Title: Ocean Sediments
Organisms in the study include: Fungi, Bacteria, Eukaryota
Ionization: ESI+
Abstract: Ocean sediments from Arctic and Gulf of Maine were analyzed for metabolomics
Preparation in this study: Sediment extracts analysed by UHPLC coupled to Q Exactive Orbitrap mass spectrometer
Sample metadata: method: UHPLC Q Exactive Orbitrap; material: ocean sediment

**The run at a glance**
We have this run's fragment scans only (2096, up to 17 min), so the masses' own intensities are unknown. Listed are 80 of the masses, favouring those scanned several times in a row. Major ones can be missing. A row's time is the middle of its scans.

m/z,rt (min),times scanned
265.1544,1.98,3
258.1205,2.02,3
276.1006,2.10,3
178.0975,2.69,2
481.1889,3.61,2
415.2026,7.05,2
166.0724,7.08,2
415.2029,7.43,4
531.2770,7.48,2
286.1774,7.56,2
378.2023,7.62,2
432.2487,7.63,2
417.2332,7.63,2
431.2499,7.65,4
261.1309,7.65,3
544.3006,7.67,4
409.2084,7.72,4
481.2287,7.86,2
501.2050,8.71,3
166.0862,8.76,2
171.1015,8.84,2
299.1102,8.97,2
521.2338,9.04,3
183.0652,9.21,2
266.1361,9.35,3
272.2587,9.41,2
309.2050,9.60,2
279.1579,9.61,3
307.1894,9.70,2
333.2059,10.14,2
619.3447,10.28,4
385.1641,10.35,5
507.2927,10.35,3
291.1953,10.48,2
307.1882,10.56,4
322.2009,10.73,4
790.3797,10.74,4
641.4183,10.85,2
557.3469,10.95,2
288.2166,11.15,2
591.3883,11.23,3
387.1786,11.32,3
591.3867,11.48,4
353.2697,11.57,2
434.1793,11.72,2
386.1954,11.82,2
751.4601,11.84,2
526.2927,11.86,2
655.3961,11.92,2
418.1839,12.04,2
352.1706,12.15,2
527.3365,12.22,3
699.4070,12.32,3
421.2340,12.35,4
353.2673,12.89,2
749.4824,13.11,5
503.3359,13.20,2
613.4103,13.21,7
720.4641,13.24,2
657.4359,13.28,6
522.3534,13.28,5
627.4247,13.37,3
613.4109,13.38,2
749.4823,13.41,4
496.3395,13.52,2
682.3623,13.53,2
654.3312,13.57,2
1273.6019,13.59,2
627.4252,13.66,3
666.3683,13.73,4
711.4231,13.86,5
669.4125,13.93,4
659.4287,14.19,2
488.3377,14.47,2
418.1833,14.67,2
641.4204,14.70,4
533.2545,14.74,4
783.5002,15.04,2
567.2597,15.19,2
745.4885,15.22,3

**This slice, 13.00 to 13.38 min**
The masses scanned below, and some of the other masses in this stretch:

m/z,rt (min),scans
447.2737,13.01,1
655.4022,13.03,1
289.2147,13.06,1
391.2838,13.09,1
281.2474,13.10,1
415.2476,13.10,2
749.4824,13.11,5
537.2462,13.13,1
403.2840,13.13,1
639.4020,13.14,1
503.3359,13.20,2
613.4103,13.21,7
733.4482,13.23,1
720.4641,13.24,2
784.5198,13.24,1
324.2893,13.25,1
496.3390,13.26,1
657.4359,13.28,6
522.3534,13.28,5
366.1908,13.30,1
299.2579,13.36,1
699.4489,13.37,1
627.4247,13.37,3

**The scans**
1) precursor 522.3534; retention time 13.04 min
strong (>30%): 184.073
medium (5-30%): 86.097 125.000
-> Level 3: LPC 18:1 | C26H52NO7P | [M+H]+.

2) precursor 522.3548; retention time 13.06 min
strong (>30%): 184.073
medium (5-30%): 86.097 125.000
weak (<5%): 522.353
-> Lipid: LPC 18:1 (C26H52NO7P, [M+H]+). Double-bond position and branching are not determined.

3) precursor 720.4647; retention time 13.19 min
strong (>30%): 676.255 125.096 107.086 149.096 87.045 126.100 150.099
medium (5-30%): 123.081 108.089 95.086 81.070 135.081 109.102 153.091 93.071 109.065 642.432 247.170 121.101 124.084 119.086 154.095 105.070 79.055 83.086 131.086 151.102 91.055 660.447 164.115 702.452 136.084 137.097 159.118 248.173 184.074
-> Low-mass fragments fit 149.096 C10H13O+, 125.096 C8H13O+, 123.081 C8H11O+, 107.086 C8H11+, 87.045 C4H7O2+.

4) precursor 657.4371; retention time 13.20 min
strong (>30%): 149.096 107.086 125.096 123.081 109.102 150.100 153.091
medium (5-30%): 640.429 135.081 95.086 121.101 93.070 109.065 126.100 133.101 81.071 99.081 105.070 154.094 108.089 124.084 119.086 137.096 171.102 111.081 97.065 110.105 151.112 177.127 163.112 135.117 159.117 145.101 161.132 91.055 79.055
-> Tentatively C=CC=CCCC1OC2CCC3(C)OC4C(O)CC5(C)OC(CCC=C(C)C(C)=CC=O)C(C)CC5OC4CC3OC2CCC1(C)O or a related isomer (C39H60O8, [M+H]+).
Ranked candidates for C39H60O8 [M+H]+:
- C=CC=CCCC1OC2CCC3(C)OC4C(O)CC5(C)OC(CCC=C(C)C(C)=CC=O)C(C)CC5OC4CC3OC2CCC1(C)O: 0.15
- C=CC=CCCC1CC(C)(O)CC2OC3CC4OC5CC(C)C(CCC=C(C)C(C)=CC=O)OC5(C)CC(O)C4OC3(C)CCC2O1: 0.10
- none of these: 0.75

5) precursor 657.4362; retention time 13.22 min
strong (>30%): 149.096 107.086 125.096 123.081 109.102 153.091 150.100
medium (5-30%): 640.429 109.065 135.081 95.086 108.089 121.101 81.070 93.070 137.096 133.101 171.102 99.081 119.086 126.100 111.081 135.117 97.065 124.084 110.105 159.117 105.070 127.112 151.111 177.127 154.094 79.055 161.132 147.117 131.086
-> Assigned ions: 149.096 C10H13O+, 107.086 C8H11+. Tentatively C=CC=CCCC1OC2CCC3(C)OC4C(O)CC5(C)OC(CCC=C(C)C(C)=CC=O)C(C)CC5OC4CC3OC2CCC1(C)O or a related isomer (C39H60O8, [M+H]+).
Ranked candidates for C39H60O8 [M+H]+:
- C=CC=CCCC1OC2CCC3(C)OC4C(O)CC5(C)OC(CCC=C(C)C(C)=CC=O)C(C)CC5OC4CC3OC2CCC1(C)O: 0.15
- C=CC=CCCC1CC(C)(O)CC2OC3CC4OC5CC(C)C(CCC=C(C)C(C)=CC=O)OC5(C)CC(O)C4OC3(C)CCC2O1: 0.10
- none of these: 0.75

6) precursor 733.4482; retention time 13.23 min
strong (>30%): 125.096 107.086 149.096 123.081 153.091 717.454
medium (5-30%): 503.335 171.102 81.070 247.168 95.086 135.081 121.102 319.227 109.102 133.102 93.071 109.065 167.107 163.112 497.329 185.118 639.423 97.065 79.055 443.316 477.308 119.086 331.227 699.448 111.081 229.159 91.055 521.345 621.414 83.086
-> Tentative formulas, best first: C36H65N2O13+ 0.33; C39H66NaO11+ 0.10. Low-mass fragments fit 171.102 C9H15O3+, 149.096 C10H13O+, 125.096 C8H13O+, 123.081 C8H11O+, 107.086 C8H11+.

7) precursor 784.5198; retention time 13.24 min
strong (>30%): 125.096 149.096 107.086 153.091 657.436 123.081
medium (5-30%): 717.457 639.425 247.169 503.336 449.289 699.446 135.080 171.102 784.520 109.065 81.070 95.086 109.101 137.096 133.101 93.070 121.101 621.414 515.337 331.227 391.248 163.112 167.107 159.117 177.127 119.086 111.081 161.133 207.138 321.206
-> Assigned product ions: 153.091 C9H13O2+, 149.096 C10H13O+, 125.096 C8H13O+, 107.086 C8H11+. Tentatively COC1CC(CC2CCC(C)C(C(C)C(=O)O)O2)OC2(OC(C)(C3CCC(C)(C4OC(C5OC(O)(COC(C)=O)C(C)CC5C)CC4C)O3)CC2C)C1C or a related isomer (C42H70O12, [M+NH4]+).
Ranked candidates for C42H70O12 [M+NH4]+:
- COC1CC(CC2CCC(C)C(C(C)C(=O)O)O2)OC2(OC(C)(C3CCC(C)(C4OC(C5OC(O)(COC(C)=O)C(C)CC5C)CC4C)O3)CC2C)C1C: 0.22
- none of these: 0.78

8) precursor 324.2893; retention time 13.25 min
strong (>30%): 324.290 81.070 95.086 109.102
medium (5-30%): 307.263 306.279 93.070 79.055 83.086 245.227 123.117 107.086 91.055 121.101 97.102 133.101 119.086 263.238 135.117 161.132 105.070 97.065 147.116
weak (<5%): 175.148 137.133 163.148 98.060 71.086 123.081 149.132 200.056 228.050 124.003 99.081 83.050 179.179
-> Peaks explained: 307.263 C20H35O2+, 306.279 C20H36NO+, 109.102 C8H13+, 95.086 C7H11+, 93.070 C7H9+, 81.070 C6H9+. Ion C20H38NO2+, likely [M+H]+ of C20H37NO2; structure open.

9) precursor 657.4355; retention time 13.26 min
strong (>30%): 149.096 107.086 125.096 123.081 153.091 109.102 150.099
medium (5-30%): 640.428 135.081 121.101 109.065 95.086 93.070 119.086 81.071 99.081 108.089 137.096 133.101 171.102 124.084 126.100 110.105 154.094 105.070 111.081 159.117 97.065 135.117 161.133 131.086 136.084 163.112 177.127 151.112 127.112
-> Tentatively C=CC=CCCC1OC2CCC3(C)OC4C(O)CC5(C)OC(CCC=C(C)C(C)=CC=O)C(C)CC5OC4CC3OC2CCC1(C)O or a related isomer (C39H60O8, [M+H]+).
Ranked candidates for C39H60O8 [M+H]+:
- C=CC=CCCC1OC2CCC3(C)OC4C(O)CC5(C)OC(CCC=C(C)C(C)=CC=O)C(C)CC5OC4CC3OC2CCC1(C)O: 0.15
- C=CC=CCCC1CC(C)(O)CC2OC3CC4OC5CC(C)C(CCC=C(C)C(C)=CC=O)OC5(C)CC(O)C4OC3(C)CCC2O1: 0.10
- none of these: 0.75

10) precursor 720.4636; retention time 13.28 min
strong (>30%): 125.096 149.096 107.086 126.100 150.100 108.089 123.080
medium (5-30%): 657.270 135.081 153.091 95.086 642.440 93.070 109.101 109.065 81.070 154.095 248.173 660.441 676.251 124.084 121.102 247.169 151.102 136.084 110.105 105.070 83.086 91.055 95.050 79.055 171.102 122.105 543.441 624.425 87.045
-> Low-mass fragments fit 149.096 C10H13O+, 135.081 C9H11O+, 125.096 C8H13O+, 123.080 C8H11O+, 107.086 C8H11+.

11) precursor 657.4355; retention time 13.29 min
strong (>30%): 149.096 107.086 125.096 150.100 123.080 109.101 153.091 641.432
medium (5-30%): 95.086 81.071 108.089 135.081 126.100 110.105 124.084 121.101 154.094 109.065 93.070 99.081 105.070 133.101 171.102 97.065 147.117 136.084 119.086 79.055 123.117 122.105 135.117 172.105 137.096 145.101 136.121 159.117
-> Tentatively C=CC=CCCC1OC2CCC3(C)OC4C(O)CC5(C)OC(CCC=C(C)C(C)=CC=O)C(C)CC5OC4CC3OC2CCC1(C)O or a related isomer (C39H60O8, [M+H]+).
Ranked candidates for C39H60O8 [M+H]+:
- C=CC=CCCC1OC2CCC3(C)OC4C(O)CC5(C)OC(CCC=C(C)C(C)=CC=O)C(C)CC5OC4CC3OC2CCC1(C)O: 0.15
- C=CC=CCCC1CC(C)(O)CC2OC3CC4OC5CC(C)C(CCC=C(C)C(C)=CC=O)OC5(C)CC(O)C4OC3(C)CCC2O1: 0.10
- none of these: 0.75

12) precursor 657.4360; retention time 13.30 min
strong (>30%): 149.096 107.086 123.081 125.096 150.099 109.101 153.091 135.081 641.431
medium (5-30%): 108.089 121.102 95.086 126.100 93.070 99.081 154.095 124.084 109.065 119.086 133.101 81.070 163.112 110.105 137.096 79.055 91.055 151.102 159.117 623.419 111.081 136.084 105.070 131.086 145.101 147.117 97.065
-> Tentatively C=CC=CCCC1OC2CCC3(C)OC4C(O)CC5(C)OC(CCC=C(C)C(C)=CC=O)C(C)CC5OC4CC3OC2CCC1(C)O or a related isomer (C39H60O8, [M+H]+).
Ranked candidates for C39H60O8 [M+H]+:
- C=CC=CCCC1OC2CCC3(C)OC4C(O)CC5(C)OC(CCC=C(C)C(C)=CC=O)C(C)CC5OC4CC3OC2CCC1(C)O: 0.15
- C=CC=CCCC1CC(C)(O)CC2OC3CC4OC5CC(C)C(CCC=C(C)C(C)=CC=O)OC5(C)CC(O)C4OC3(C)CCC2O1: 0.10
- none of these: 0.75

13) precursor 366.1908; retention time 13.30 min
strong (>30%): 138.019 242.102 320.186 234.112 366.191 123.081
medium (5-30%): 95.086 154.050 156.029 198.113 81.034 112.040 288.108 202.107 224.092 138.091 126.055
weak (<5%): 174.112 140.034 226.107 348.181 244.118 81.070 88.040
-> Tentatively Harzianic acid, CCCC=CC=CC(O)=C1C(=O)C(CC(O)(C(=O)O)C(C)C)N(C)C1=O or a related isomer (C19H27NO6, [M+H]+).
Ranked candidates for C19H27NO6 [M+H]+:
- Harzianic acid, CCCC=CC=CC(O)=C1C(=O)C(CC(O)(C(=O)O)C(C)C)N(C)C1=O: 0.27
- none of these: 0.73

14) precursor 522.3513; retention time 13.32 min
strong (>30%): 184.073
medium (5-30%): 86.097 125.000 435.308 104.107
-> Tentative formulas, best first: C26H49N3NaO6+ 0.17. Low-mass fragments fit 104.107 C5H14NO+, 86.097 C5H12N+.

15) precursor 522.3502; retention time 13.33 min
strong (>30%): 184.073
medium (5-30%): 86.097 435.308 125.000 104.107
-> Low-mass fragments fit 104.107 C5H14NO+, 86.097 C5H12N+.

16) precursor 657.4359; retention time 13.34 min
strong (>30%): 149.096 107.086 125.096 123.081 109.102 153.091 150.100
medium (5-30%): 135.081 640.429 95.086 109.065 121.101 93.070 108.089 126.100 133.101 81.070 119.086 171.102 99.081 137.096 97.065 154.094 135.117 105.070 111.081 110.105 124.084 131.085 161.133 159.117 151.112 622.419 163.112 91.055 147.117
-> Assigned product ions: 149.096 C10H13O+, 125.096 C8H13O+, 107.086 C8H11+. Tentatively C=CC=CCCC1OC2CCC3(C)OC4C(O)CC5(C)OC(CCC=C(C)C(C)=CC=O)C(C)CC5OC4CC3OC2CCC1(C)O or a related isomer (C39H60O8, [M+H]+).
Ranked candidates for C39H60O8 [M+H]+:
- C=CC=CCCC1OC2CCC3(C)OC4C(O)CC5(C)OC(CCC=C(C)C(C)=CC=O)C(C)CC5OC4CC3OC2CCC1(C)O: 0.15
- C=CC=CCCC1CC(C)(O)CC2OC3CC4OC5CC(C)C(CCC=C(C)C(C)=CC=O)OC5(C)CC(O)C4OC3(C)CCC2O1: 0.10
- none of these: 0.75

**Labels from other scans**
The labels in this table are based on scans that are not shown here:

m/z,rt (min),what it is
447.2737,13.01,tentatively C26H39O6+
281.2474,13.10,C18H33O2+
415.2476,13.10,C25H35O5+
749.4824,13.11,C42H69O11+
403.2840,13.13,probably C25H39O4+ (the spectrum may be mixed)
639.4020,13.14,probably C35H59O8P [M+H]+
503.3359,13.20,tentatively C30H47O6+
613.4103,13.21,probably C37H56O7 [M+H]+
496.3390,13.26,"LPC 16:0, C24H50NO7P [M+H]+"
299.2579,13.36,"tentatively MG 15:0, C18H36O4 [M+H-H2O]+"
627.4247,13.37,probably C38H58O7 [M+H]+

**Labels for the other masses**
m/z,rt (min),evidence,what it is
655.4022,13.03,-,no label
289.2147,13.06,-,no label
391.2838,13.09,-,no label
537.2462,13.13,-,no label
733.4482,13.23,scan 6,no label
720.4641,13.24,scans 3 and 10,no label
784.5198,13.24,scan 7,"tentatively COC1CC(CC2CCC(C)C(C(C)C(=O)O)O2)OC2(OC(C)(C3CCC(C)(C4OC(C5OC(O)(COC(C)=O)C(C)CC5C)CC4C)O3)CC2C)C1C or an isomer, C42H70O12 [M+NH4]+"
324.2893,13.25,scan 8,probably C20H37NO2 [M+H]+
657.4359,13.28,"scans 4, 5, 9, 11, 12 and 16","tentatively C=CC=CCCC1OC2CCC3(C)OC4C(O)CC5(C)OC(CCC=C(C)C(C)=CC=O)C(C)CC5OC4CC3OC2CCC1(C)O or an isomer, C39H60O8 [M+H]+"
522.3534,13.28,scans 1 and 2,"LPC 18:1, C26H52NO7P [M+H]+"
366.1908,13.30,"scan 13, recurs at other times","tentatively Harzianic acid or an isomer, C19H27NO6 [M+H]+ (perhaps background, or a peak's tail)"
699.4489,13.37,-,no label